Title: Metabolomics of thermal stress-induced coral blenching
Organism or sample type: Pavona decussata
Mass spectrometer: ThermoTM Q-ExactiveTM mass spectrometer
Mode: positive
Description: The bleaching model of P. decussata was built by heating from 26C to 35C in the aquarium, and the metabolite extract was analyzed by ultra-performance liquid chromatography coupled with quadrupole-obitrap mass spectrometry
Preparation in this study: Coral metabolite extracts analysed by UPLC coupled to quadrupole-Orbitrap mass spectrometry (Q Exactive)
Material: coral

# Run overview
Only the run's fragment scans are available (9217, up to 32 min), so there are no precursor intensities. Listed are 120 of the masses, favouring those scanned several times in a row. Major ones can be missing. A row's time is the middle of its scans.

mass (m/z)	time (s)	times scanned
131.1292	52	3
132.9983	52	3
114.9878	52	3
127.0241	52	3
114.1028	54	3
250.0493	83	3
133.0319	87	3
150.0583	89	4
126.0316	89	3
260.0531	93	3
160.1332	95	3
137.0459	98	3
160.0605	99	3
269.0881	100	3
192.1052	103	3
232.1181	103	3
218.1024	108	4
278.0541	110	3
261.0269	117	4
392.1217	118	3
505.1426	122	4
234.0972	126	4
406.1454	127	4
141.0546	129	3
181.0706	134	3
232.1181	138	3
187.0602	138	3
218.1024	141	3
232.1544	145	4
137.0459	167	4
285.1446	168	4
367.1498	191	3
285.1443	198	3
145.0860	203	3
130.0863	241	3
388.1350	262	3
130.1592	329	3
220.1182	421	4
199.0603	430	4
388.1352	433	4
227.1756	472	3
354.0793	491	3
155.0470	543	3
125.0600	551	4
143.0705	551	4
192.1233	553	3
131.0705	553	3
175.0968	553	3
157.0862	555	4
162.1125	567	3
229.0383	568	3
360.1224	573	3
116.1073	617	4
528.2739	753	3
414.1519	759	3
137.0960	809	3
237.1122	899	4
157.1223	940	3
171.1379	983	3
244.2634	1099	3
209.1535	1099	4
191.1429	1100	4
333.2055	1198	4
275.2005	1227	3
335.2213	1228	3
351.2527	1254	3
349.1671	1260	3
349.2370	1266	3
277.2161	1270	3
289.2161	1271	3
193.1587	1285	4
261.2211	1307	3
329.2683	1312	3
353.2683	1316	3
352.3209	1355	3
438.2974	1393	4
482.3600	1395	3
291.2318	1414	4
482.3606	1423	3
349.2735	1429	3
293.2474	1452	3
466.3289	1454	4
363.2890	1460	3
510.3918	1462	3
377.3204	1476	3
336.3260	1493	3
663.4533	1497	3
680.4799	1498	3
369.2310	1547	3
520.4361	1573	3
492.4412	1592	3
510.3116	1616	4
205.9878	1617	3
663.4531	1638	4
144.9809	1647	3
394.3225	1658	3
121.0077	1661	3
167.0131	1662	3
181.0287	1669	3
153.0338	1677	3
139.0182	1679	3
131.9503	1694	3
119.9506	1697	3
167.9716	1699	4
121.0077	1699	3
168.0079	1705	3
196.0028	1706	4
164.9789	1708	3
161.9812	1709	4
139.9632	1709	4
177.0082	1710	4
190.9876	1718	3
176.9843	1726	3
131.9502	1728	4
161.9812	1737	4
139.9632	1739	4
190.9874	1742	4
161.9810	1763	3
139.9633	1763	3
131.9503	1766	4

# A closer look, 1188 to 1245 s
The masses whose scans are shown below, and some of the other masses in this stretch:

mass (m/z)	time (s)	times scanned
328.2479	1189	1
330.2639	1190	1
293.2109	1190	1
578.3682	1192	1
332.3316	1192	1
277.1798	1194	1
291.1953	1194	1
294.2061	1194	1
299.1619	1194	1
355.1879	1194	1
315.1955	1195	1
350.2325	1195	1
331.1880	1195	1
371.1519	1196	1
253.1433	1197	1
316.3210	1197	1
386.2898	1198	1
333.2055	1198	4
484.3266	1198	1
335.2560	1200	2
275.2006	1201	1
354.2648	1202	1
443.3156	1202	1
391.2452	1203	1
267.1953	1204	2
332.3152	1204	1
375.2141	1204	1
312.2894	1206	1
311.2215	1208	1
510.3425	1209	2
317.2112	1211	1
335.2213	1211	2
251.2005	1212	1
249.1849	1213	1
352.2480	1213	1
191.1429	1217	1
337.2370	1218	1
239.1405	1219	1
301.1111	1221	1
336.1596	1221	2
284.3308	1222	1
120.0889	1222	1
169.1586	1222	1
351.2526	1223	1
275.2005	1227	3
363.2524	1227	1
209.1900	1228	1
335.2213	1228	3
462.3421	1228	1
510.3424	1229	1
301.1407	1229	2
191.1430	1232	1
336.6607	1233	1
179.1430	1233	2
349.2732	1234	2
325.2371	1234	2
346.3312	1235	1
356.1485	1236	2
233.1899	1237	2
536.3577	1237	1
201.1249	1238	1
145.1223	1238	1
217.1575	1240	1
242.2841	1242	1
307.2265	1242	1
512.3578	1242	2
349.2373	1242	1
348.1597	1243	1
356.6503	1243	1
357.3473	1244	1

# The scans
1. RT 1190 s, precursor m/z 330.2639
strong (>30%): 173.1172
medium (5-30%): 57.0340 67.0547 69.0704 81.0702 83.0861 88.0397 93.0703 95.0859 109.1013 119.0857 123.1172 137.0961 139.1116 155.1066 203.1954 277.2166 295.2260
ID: Likely formula C18H32O4 ([M+NH4]+, ion C18H36NO4+).
Peak formulas, by exact mass: 57.0340 C3H5O+; 67.0547 C5H7+; 69.0704 C5H9+; 81.0702 C6H9+; 83.0861 C6H11+; 93.0703 C7H9+; 95.0859 C7H11+; 109.1013 C8H13+; 119.0857 C9H11+; 123.1172 C9H15+; 137.0961 C9H13O+; 139.1116 C9H15O+ loss of C9H21NO3; 155.1066 C9H15O2+ loss of C9H21NO2; 173.1172 C9H17O3+ loss of C9H19NO; 277.2166 C18H29O2+ loss of 2 H2O + NH3

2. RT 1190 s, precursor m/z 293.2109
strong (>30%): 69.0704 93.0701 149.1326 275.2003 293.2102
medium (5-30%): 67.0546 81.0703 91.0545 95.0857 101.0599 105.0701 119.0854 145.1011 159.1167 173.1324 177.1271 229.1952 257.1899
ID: Composition C18H29O3+; not identified further.
Peak formulas, by exact mass: 67.0546 C5H7+; 69.0704 C5H9+; 81.0703 C6H9+; 91.0545 C7H7+; 93.0701 C7H9+; 95.0857 C7H11+ loss of C11H18O3; 101.0599 C5H9O2+ loss of C13H20O; 105.0701 C8H9+ loss of C10H20O3; 119.0854 C9H11+ loss of C9H18O3; 145.1011 C11H13+ loss of C7H16O3; 149.1326 C11H17+ loss of C7H12O3; 159.1167 C12H15+ loss of C6H14O3; 173.1324 C13H17+ loss of C5H12O3; 177.1271 C12H17O+ loss of C6H12O2; 229.1952 C17H25+ loss of CH2O2 + H2O; 257.1899 C18H25O+ loss of 2 H2O; 275.2003 C18H27O2+ loss of H2O; 293.2102 C18H29O3+ precursor

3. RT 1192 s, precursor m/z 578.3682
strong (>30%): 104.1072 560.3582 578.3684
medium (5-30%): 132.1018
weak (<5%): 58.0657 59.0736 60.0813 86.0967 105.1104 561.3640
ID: Ion formula probably C32H52NO8+.
Peak formulas, by exact mass: 86.0967 C5H12N+; 104.1072 C5H14NO+; 132.1018 C6H14NO2+; 560.3582 C32H50NO7+ loss of H2O; 578.3684 C32H52NO8+ precursor

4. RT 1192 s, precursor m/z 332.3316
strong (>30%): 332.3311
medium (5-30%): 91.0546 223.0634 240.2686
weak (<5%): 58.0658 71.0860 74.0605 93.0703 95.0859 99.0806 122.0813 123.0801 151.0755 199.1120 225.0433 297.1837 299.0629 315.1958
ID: Composition C23H42N+; not identified further.
Peak formulas, by exact mass: 58.0658 C3H8N+; 71.0860 C5H11+; 91.0546 C7H7+; 93.0703 C7H9+; 95.0859 C7H11+; 240.2686 C16H34N+ loss of C7H8; 332.3311 C23H42N+ precursor

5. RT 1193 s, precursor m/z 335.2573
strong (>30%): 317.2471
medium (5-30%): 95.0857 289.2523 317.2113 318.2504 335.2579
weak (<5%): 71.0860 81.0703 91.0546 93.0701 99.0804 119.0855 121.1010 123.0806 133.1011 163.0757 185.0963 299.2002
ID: Composition C21H35O3+; not identified further.
Peak formulas, by exact mass: 71.0860 C5H11+; 81.0703 C6H9+; 93.0701 C7H9+; 95.0857 C7H11+; 123.0806 C8H11O+; 289.2523 C20H33O+ loss of CH2O2; 317.2471 C21H33O2+ loss of H2O; 335.2579 C21H35O3+ precursor

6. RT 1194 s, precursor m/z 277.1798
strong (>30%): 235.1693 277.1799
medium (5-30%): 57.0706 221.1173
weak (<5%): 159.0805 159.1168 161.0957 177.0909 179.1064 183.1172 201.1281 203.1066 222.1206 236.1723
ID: Composition C17H25O3+; not identified further.
Peak formulas, by exact mass: 57.0706 C4H9+; 159.0805 C11H11O+ loss of C6H14O2; 159.1168 C12H15+ loss of C5H10O3; 161.0957 C11H13O+ loss of C6H12O2; 183.1172 C14H15+; 201.1281 C14H17O+ loss of C3H8O2; 221.1173 C13H17O3+ loss of C4H8; 235.1693 C15H23O2+ loss of C2H2O; 277.1799 C17H25O3+ precursor

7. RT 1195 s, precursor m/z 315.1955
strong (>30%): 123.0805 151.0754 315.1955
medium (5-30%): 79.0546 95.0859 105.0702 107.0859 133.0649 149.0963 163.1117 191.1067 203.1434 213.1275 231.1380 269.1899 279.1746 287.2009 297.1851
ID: Composition C20H27O3+; not identified further.
Peak formulas, by exact mass: 79.0546 C6H7+; 95.0859 C7H11+; 105.0702 C8H9+; 107.0859 C8H11+; 123.0805 C8H11O+ loss of C12H16O2; 133.0649 C9H9O+ loss of C11H18O2; 149.0963 C10H13O+ loss of C10H14O2; 151.0754 C9H11O2+ loss of C11H16O; 163.1117 C11H15O+ loss of C9H12O2; 191.1067 C12H15O2+ loss of C8H12O; 203.1434 C14H19O+ loss of C6H8O2; 213.1275 C15H17O+ loss of C5H10O2; 231.1380 C15H19O2+ loss of C5H8O; 269.1899 C19H25O+ loss of CH2O2; 279.1746 C20H23O+ loss of 2 H2O; 287.2009 C19H27O2+ loss of CO; 297.1851 C20H25O2+ loss of H2O; 315.1955 C20H27O3+ precursor

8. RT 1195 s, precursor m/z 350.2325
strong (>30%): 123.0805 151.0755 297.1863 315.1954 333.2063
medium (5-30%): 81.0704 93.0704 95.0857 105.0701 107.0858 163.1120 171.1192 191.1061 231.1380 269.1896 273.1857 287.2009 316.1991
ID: Likely formula C20H28O4 ([M+NH4]+, ion C20H32NO4+).
Peak formulas, by exact mass: 81.0704 C6H9+; 93.0704 C7H9+; 95.0857 C7H11+; 105.0701 C8H9+; 107.0858 C8H11+; 123.0805 C8H11O+; 151.0755 C9H11O2+ loss of C11H21NO2; 163.1120 C11H15O+ loss of C9H17NO3; 191.1061 C12H15O2+ loss of C8H17NO2; 231.1380 C15H19O2+ loss of C5H13NO2; 269.1896 C19H25O+; 273.1857 C18H25O2+ loss of C2H7NO2; 287.2009 C19H27O2+ loss of CH5NO2; 297.1863 C20H25O2+ loss of 2 H2O + NH3; 315.1954 C20H27O3+ loss of H2O + NH3; 333.2063 C20H29O4+ loss of NH3

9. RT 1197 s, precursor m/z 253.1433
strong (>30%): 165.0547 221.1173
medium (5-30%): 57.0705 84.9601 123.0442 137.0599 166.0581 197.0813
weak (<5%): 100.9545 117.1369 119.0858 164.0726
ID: Likely formula C14H20O4 ([M+H]+, ion C14H21O4+).
Peak formulas, by exact mass: 57.0705 C4H9+ loss of C10H12O4; 123.0442 C7H7O2+ loss of C7H14O2; 137.0599 C8H9O2+ loss of C6H12O2; 165.0547 C9H9O3+ loss of C5H12O; 197.0813 C10H13O4+ loss of C4H8; 221.1173 C13H17O3+ loss of CH4O

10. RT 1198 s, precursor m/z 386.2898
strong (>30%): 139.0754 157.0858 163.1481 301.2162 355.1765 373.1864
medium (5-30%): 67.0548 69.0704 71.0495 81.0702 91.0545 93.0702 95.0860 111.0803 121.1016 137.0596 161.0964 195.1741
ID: Likely formula C21H36O5 ([M+NH4]+, ion C21H40NO5+).
Peak formulas, by exact mass: 67.0548 C5H7+; 69.0704 C5H9+; 71.0495 C4H7O+; 81.0702 C6H9+; 91.0545 C7H7+; 93.0702 C7H9+; 95.0860 C7H11+; 111.0803 C7H11O+; 121.1016 C9H13+; 137.0596 C8H9O2+; 139.0754 C8H11O2+; 157.0858 C8H13O3+; 161.0964 C11H13O+; 163.1481 C12H19+; 195.1741 C13H23O+ loss of C8H17NO4; 301.2162 C20H29O2+

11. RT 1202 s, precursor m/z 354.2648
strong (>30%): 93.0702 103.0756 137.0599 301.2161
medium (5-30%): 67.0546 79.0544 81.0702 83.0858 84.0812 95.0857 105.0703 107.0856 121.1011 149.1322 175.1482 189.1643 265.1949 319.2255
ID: Likely formula C20H32O4 ([M+NH4]+, ion C20H36NO4+).
Peak formulas, by exact mass: 67.0546 C5H7+; 79.0544 C6H7+; 81.0702 C6H9+; 83.0858 C6H11+; 93.0702 C7H9+; 95.0857 C7H11+; 103.0756 C5H11O2+; 105.0703 C8H9+; 107.0856 C8H11+; 121.1011 C9H13+; 137.0599 C8H9O2+; 149.1322 C11H17+; 175.1482 C13H19+ loss of C7H17NO4; 189.1643 C14H21+ loss of C6H15NO4; 265.1949 C20H25+; 301.2161 C20H29O2+ loss of 2 H2O + NH3

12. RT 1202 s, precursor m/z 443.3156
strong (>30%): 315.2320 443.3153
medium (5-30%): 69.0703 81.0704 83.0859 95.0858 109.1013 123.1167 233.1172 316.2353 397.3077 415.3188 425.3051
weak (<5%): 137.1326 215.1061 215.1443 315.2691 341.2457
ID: Composition C28H43O4+; not identified further.
Peak formulas, by exact mass: 69.0703 C5H9+; 81.0704 C6H9+; 83.0859 C6H11+; 95.0858 C7H11+; 109.1013 C8H13+; 123.1167 C9H15+; 137.1326 C10H17+; 215.1443 C15H19O+; 233.1172 C14H17O3+; 315.2320 C21H31O2+ loss of C7H12O2; 315.2691 C22H35O+ loss of C6H8O3; 425.3051 C28H41O3+ loss of H2O; 443.3153 C28H43O4+ precursor

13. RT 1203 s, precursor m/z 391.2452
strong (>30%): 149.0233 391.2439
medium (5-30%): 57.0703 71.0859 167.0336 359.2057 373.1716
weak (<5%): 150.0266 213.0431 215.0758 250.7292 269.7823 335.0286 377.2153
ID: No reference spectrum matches. Formula: undetermined. Low-mass fragments fit 71.0859 C5H11+, 57.0703 C4H9+.

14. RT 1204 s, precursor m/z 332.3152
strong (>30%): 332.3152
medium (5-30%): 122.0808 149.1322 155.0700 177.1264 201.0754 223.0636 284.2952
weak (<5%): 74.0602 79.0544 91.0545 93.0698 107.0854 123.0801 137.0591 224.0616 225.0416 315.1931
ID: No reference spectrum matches. Formula: undetermined. Low-mass fragments fit 122.0808 C4H12NO3+, 107.0854 C8H11+, 93.0698 C7H9+, 91.0545 C7H7+, 79.0544 C6H7+, 74.0602 C3H8NO+.

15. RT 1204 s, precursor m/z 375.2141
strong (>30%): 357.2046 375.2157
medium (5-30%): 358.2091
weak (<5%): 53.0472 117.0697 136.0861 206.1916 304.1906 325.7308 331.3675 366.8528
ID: Likely formula C20H32O5 ([M+Na]+, ion C20H32NaO5+).
Possible structures for C20H32O5 [M+Na]+ (probability): 49% Prostaglandin E2, CCCCCC(O)C=CC1C(O)CC(=O)C1CC=CCCCC(=O)O; 25% PGI2, CCCCCC(O)C=CC1C(O)CC2OC(=CCCCC(=O)O)CC21; 10% PGD2 (LMFA03010004), CCCCCC(O)C=CC1C(=O)CC(O)C1CC=CCCCC(=O)O; 16% none of these
Peak formulas, by exact mass: 357.2046 C20H30NaO4+ loss of H2O; 375.2157 C20H32NaO5+ precursor

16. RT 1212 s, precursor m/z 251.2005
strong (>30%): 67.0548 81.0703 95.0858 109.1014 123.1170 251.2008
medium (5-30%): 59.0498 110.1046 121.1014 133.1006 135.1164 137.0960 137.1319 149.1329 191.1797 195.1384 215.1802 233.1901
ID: Composition C16H27O2+; not identified further. Likely class: Fatty Acyls.
Peak formulas, by exact mass: 59.0498 C3H7O+ loss of C13H20O; 67.0548 C5H7+ loss of C11H20O2; 81.0703 C6H9+ loss of C10H18O2; 95.0858 C7H11+ loss of C9H16O2; 109.1014 C8H13+ loss of C8H14O2; 121.1014 C9H13+ loss of C7H14O2; 123.1170 C9H15+ loss of C7H12O2; 133.1006 C10H13+ loss of C6H14O2; 135.1164 C10H15+ loss of C6H12O2; 137.0960 C9H13O+ loss of C7H14O; 137.1319 C10H17+ loss of C6H10O2; 149.1329 C11H17+ loss of C5H10O2; 191.1797 C14H23+ loss of C2H4O2; 195.1384 C12H19O2+ loss of C4H8; 215.1802 C16H23+ loss of 2 H2O; 233.1901 C16H25O+ loss of H2O; 251.2008 C16H27O2+ precursor

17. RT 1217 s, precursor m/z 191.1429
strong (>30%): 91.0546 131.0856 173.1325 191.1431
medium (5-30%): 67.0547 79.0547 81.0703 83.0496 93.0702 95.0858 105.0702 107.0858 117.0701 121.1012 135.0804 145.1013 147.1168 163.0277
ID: Composition C13H19O+; not identified further.
Peak formulas, by exact mass: 67.0547 C5H7+ loss of C8H12O; 79.0547 C6H7+ loss of C7H12O; 81.0703 C6H9+ loss of C7H10O; 83.0496 C5H7O+ loss of C8H12; 91.0546 C7H7+ loss of C6H12O; 93.0702 C7H9+ loss of C6H10O; 95.0858 C7H11+ loss of C6H8O; 105.0702 C8H9+ loss of C5H10O; 107.0858 C8H11+ loss of C5H8O; 117.0701 C9H9+ loss of C4H10O; 121.1012 C9H13+ loss of C4H6O; 131.0856 C10H11+ loss of C3H8O; 135.0804 C9H11O+ loss of C4H8; 145.1013 C11H13+ loss of C2H6O; 147.1168 C11H15+ loss of C2H4O; 173.1325 C13H17+ loss of H2O; 191.1431 C13H19O+ precursor

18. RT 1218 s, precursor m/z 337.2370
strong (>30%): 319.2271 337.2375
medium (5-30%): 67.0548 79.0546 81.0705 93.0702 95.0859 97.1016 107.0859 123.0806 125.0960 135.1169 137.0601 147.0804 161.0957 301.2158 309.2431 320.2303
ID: Likely formula C20H32O4 ([M+H]+, ion C20H33O4+).
Possible structures for C20H32O4 [M+H]+ (probability): 18% Bicyclo Prostaglandin E1, CCCCC1C(=O)CCC2C(CCCCCCC(=O)O)C(=O)CC12; 12% PGB1, CCCCCC(O)C=CC1=C(CCCCCCC(=O)O)C(=O)CC1; 70% none of these
Peak formulas, by exact mass: 67.0548 C5H7+; 79.0546 C6H7+; 81.0705 C6H9+; 93.0702 C7H9+; 95.0859 C7H11+; 97.1016 C7H13+; 107.0859 C8H11+; 123.0806 C8H11O+; 125.0960 C8H13O+; 135.1169 C10H15+; 137.0601 C8H9O2+; 147.0804 C10H11O+ loss of C10H22O3; 161.0957 C11H13O+ loss of C9H20O3; 301.2158 C20H29O2+ loss of 2 H2O; 309.2431 C19H33O3+ loss of CO; 319.2271 C20H31O3+ loss of H2O; 337.2375 C20H33O4+ precursor

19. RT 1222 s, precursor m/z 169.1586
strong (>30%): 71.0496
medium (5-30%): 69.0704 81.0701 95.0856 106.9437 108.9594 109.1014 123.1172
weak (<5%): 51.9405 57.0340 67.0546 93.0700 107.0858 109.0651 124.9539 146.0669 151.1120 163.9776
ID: Likely formula C11H20O ([M+H]+, ion C11H21O+).
Possible structures for C11H20O [M+H]+ (probability): 10% 2-undecenal, CCCCCCCCC=CC=O; 4% undec-3-en-2-one, CCCCCCCC=CC(C)=O; 86% none of these
Peak formulas, by exact mass: 69.0704 C5H9+ loss of C6H12O; 71.0496 C4H7O+ loss of C7H14; 81.0701 C6H9+ loss of C5H12O; 95.0856 C7H11+ loss of C4H10O; 107.0858 C8H11+; 109.1014 C8H13+ loss of C3H8O; 123.1172 C9H15+ loss of C2H6O

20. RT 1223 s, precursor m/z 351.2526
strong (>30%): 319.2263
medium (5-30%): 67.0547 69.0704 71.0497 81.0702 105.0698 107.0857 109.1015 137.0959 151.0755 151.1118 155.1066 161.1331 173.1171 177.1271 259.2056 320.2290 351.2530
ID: Composition C21H35O4+; not identified further.
Peak formulas, by exact mass: 67.0547 C5H7+; 69.0704 C5H9+; 71.0497 C4H7O+; 81.0702 C6H9+; 105.0698 C8H9+; 107.0857 C8H11+; 109.1015 C8H13+; 137.0959 C9H13O+; 151.0755 C9H11O2+; 151.1118 C10H15O+; 155.1066 C9H15O2+ loss of C12H20O2; 161.1331 C12H17+ loss of C9H18O4; 173.1171 C9H17O3+ loss of C12H18O; 177.1271 C12H17O+ loss of C9H18O3; 259.2056 C18H27O+ loss of C3H8O3; 319.2263 C20H31O3+ loss of CH4O; 351.2530 C21H35O4+ precursor

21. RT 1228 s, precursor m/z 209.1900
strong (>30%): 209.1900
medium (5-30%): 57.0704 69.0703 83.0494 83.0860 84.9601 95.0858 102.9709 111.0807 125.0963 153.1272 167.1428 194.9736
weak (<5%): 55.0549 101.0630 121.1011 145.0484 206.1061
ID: Composition C14H25O+; not identified further.
Peak formulas, by exact mass: 55.0549 C4H7+ loss of C10H18O; 57.0704 C4H9+ loss of C10H16O; 69.0703 C5H9+ loss of C9H16O; 83.0494 C5H7O+ loss of C9H18; 83.0860 C6H11+ loss of C8H14O; 95.0858 C7H11+ loss of C7H14O; 111.0807 C7H11O+ loss of C7H14; 121.1011 C9H13+ loss of C5H12O; 125.0963 C8H13O+ loss of C6H12; 153.1272 C10H17O+ loss of C4H8; 167.1428 C11H19O+ loss of C3H6; 209.1900 C14H25O+ precursor

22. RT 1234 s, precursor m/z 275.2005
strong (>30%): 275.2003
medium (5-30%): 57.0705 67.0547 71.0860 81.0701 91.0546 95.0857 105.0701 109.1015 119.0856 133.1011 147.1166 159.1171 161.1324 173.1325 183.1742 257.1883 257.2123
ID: Composition C18H27O2+; not identified further. Likely class: Fatty Acyls.
Peak formulas, by exact mass: 57.0705 C4H9+; 67.0547 C5H7+; 71.0860 C5H11+; 81.0701 C6H9+ loss of C12H18O2; 91.0546 C7H7+ loss of C11H20O2; 95.0857 C7H11+ loss of C11H16O2; 105.0701 C8H9+ loss of C10H18O2; 109.1015 C8H13+ loss of C10H14O2; 119.0856 C9H11+ loss of C9H16O2; 133.1011 C10H13+ loss of C8H14O2; 147.1166 C11H15+ loss of C7H12O2; 159.1171 C12H15+ loss of C6H12O2; 161.1324 C12H17+ loss of C6H10O2; 173.1325 C13H17+ loss of C5H10O2; 183.1742 C12H23O+ loss of C6H4O; 275.2003 C18H27O2+ precursor

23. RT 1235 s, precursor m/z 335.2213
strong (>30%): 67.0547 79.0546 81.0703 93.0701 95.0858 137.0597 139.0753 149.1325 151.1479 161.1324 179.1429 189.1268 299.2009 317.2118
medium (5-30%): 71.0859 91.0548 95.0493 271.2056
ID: Composition C20H31O4+; not identified further.
Peak formulas, by exact mass: 67.0547 C5H7+; 71.0859 C5H11+; 79.0546 C6H7+; 81.0703 C6H9+; 91.0548 C7H7+; 93.0701 C7H9+; 95.0493 C6H7O+; 95.0858 C7H11+; 137.0597 C8H9O2+ loss of C12H22O2; 139.0753 C8H11O2+ loss of C12H20O2; 149.1325 C11H17+ loss of C9H14O4; 151.1479 C11H19+ loss of C9H12O4; 161.1324 C12H17+ loss of C8H14O4; 179.1429 C12H19O+ loss of C8H12O3; 271.2056 C19H27O+ loss of CH2O2 + H2O; 299.2009 C20H27O2+ loss of 2 H2O; 317.2118 C20H29O3+ loss of H2O

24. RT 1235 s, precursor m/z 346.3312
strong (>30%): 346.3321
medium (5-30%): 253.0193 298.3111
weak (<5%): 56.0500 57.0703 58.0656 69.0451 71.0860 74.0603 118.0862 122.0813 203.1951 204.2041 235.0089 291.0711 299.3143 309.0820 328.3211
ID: Composition C20H44NO3+; not identified further.
Peak formulas, by exact mass: 56.0500 C3H6N+; 57.0703 C4H9+; 58.0656 C3H8N+; 71.0860 C5H11+; 74.0603 C3H8NO+; 118.0862 C5H12NO2+; 122.0813 C4H12NO3+; 298.3111 C19H40NO+ loss of CH4O2; 328.3211 C20H42NO2+ loss of H2O; 346.3321 C20H44NO3+ precursor

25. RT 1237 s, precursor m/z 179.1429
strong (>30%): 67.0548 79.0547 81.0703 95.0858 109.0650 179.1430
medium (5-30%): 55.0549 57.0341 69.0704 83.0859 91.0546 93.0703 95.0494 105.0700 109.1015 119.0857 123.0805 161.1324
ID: Composition C12H19O+; not identified further.
Peak formulas, by exact mass: 55.0549 C4H7+ loss of C8H12O; 57.0341 C3H5O+ loss of C9H14; 67.0548 C5H7+ loss of C7H12O; 69.0704 C5H9+ loss of C7H10O; 79.0547 C6H7+ loss of C6H12O; 81.0703 C6H9+ loss of C6H10O; 83.0859 C6H11+ loss of C6H8O; 91.0546 C7H7+ loss of C5H12O; 93.0703 C7H9+ loss of C5H10O; 95.0494 C6H7O+ loss of C6H12; 95.0858 C7H11+ loss of C5H8O; 105.0700 C8H9+ loss of C4H10O; 109.0650 C7H9O+ loss of C5H10; 109.1015 C8H13+ loss of C4H6O; 119.0857 C9H11+ loss of C3H8O; 123.0805 C8H11O+ loss of C4H8; 161.1324 C12H17+ loss of H2O; 179.1430 C12H19O+ precursor

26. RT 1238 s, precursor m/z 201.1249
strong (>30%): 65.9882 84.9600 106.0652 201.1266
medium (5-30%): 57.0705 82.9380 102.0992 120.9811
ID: Composition C12H18NaO+; not identified further. This ion alone may not settle the call.

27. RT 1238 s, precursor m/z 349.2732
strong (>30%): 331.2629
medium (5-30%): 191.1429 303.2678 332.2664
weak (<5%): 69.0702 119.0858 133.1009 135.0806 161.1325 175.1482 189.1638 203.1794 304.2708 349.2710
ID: Composition C22H37O3+; not identified further.
Peak formulas, by exact mass: 191.1429 C13H19O+ loss of C9H18O2; 303.2678 C21H35O+ loss of CH2O2; 331.2629 C22H35O2+ loss of H2O; 349.2710 C22H37O3+ precursor

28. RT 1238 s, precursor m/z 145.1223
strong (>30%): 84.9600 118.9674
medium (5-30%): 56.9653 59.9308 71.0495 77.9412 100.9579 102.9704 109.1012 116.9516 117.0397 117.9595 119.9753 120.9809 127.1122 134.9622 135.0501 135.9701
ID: Likely formula C8H16O2 ([M+H]+, ion C8H17O2+). Much of the strong signal is not assigned to this ion.

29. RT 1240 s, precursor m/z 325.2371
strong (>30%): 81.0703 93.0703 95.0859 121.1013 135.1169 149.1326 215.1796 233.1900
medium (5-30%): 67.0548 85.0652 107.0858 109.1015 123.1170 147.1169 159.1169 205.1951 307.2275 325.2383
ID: Composition C19H33O4+; not identified further.
Peak formulas, by exact mass: 67.0548 C5H7+; 81.0703 C6H9+; 85.0652 C5H9O+; 93.0703 C7H9+; 95.0859 C7H11+; 107.0858 C8H11+; 109.1015 C8H13+; 121.1013 C9H13+; 123.1170 C9H15+; 135.1169 C10H15+ loss of C9H18O4; 147.1169 C11H15+ loss of C8H18O4; 149.1326 C11H17+ loss of C8H16O4; 159.1169 C12H15+; 205.1951 C15H25+ loss of C4H8O4; 215.1796 C16H23+; 233.1900 C16H25O+ loss of C3H8O3; 307.2275 C19H31O3+ loss of H2O; 325.2383 C19H33O4+ precursor

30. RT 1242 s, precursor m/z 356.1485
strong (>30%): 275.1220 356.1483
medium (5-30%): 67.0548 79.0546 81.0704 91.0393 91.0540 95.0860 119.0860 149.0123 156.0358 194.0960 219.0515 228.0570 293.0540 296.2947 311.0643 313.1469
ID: Ion formula probably C20H22NO5+. This spectrum alone may not be enough to confirm it.

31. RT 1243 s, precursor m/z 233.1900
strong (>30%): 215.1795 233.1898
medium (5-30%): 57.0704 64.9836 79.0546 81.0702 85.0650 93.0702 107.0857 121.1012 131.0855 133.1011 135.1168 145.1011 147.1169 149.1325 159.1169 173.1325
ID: Composition C16H25O+; not identified further.
Peak formulas, by exact mass: 57.0704 C4H9+ loss of C12H16O; 79.0546 C6H7+ loss of C10H18O; 81.0702 C6H9+ loss of C10H16O; 85.0650 C5H9O+ loss of C11H16; 93.0702 C7H9+ loss of C9H16O; 107.0857 C8H11+ loss of C8H14O; 121.1012 C9H13+ loss of C7H12O; 131.0855 C10H11+ loss of C6H14O; 133.1011 C10H13+ loss of C6H12O; 135.1168 C10H15+ loss of C6H10O; 145.1011 C11H13+ loss of C5H12O; 147.1169 C11H15+ loss of C5H10O; 149.1325 C11H17+ loss of C5H8O; 159.1169 C12H15+ loss of C4H10O; 173.1325 C13H17+ loss of C3H8O; 215.1795 C16H23+ loss of H2O; 233.1898 C16H25O+ precursor

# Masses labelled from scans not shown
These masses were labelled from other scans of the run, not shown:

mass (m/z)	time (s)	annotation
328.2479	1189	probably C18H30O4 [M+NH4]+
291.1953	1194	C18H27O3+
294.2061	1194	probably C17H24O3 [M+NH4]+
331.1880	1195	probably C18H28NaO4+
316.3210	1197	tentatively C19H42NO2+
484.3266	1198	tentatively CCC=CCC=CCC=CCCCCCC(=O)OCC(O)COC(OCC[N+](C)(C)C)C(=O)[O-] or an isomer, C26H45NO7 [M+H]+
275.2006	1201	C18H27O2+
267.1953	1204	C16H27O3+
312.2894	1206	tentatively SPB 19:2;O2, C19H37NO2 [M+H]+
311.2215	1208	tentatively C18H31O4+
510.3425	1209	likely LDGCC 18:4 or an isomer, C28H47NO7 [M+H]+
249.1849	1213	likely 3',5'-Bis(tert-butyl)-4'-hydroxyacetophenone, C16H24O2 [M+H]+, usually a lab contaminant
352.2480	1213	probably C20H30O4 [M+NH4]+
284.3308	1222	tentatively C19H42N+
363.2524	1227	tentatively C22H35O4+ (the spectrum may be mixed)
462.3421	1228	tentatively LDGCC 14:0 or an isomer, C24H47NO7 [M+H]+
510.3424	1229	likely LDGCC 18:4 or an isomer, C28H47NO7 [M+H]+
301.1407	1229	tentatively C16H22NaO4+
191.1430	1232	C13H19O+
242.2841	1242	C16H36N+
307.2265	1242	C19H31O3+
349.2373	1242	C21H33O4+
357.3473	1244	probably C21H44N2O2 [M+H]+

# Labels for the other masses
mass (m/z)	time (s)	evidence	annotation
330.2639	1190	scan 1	probably C18H32O4 [M+NH4]+
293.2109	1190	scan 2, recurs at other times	C18H29O3+ (perhaps background, or a peak's tail)
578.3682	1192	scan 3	tentatively C32H52NO8+
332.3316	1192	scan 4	C23H42N+
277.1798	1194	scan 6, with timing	probably [M+H]+ of the molecule that gives 294.2061 (C17H24O3)
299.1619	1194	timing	probably [M+Na]+ of the molecule that gives 294.2061 (C17H24O3)
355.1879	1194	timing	probably [M+Na]+ of the molecule that gives 350.2325 (C20H28O4)
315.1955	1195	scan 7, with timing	probably [M+H-H2O]+ of the molecule that gives 350.2325 (C20H28O4)
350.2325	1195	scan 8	probably C20H28O4 [M+NH4]+
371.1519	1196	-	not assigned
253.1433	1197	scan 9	probably C14H20O4 [M+H]+
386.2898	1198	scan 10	probably C21H36O5 [M+NH4]+
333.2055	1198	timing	probably [M+H]+ of the molecule that gives 350.2325 (C20H28O4)
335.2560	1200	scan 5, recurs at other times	C21H35O3+ (perhaps background, or a peak's tail)
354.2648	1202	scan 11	probably C20H32O4 [M+NH4]+
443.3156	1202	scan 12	C28H43O4+
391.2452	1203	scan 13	not assigned
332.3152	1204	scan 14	not assigned
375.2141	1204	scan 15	probably C20H32O5 [M+Na]+
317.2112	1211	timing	probably [M+H-H2O]+ of the molecule that gives 352.2480 (C20H30O4)
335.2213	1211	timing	probably [M+H]+ of the molecule that gives 352.2480 (C20H30O4)
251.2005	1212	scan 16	C16H27O2+
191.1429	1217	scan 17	C13H19O+
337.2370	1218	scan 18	probably C20H32O4 [M+H]+
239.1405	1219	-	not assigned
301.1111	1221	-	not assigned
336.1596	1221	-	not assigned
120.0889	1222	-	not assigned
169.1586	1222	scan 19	probably C11H20O [M+H]+
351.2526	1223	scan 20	C21H35O4+
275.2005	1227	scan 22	C18H27O2+
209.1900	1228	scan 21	C14H25O+
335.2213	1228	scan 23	C20H31O4+
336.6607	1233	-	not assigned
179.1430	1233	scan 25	C12H19O+
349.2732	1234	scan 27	C22H37O3+
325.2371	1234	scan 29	C19H33O4+
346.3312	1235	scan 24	C20H44NO3+
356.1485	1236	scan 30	tentatively C20H22NO5+
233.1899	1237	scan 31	C16H25O+
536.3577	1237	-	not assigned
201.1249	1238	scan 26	probably C12H18NaO+
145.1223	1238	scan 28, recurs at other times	probably C8H16O2 [M+H]+ (the spectrum may be mixed) (perhaps background, or a peak's tail)
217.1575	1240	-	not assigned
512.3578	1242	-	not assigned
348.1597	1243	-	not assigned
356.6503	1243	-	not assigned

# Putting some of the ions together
- At 1194 s, 3 masses probably come from one molecule, C17H24O3: 294.2061 [M+NH4]+, 277.1798 [M+H]+ and 299.1619 [M+Na]+.
- At 1195 s, 4 masses probably come from one molecule, C20H28O4: 350.2325 [M+NH4]+, 333.2055 [M+H]+, 355.1879 [M+Na]+ and 315.1955 [M+H-H2O]+.
- At 1213 s, 3 masses probably come from one molecule, C20H30O4: 352.2480 [M+NH4]+, 335.2213 [M+H]+ and 317.2112 [M+H-H2O]+.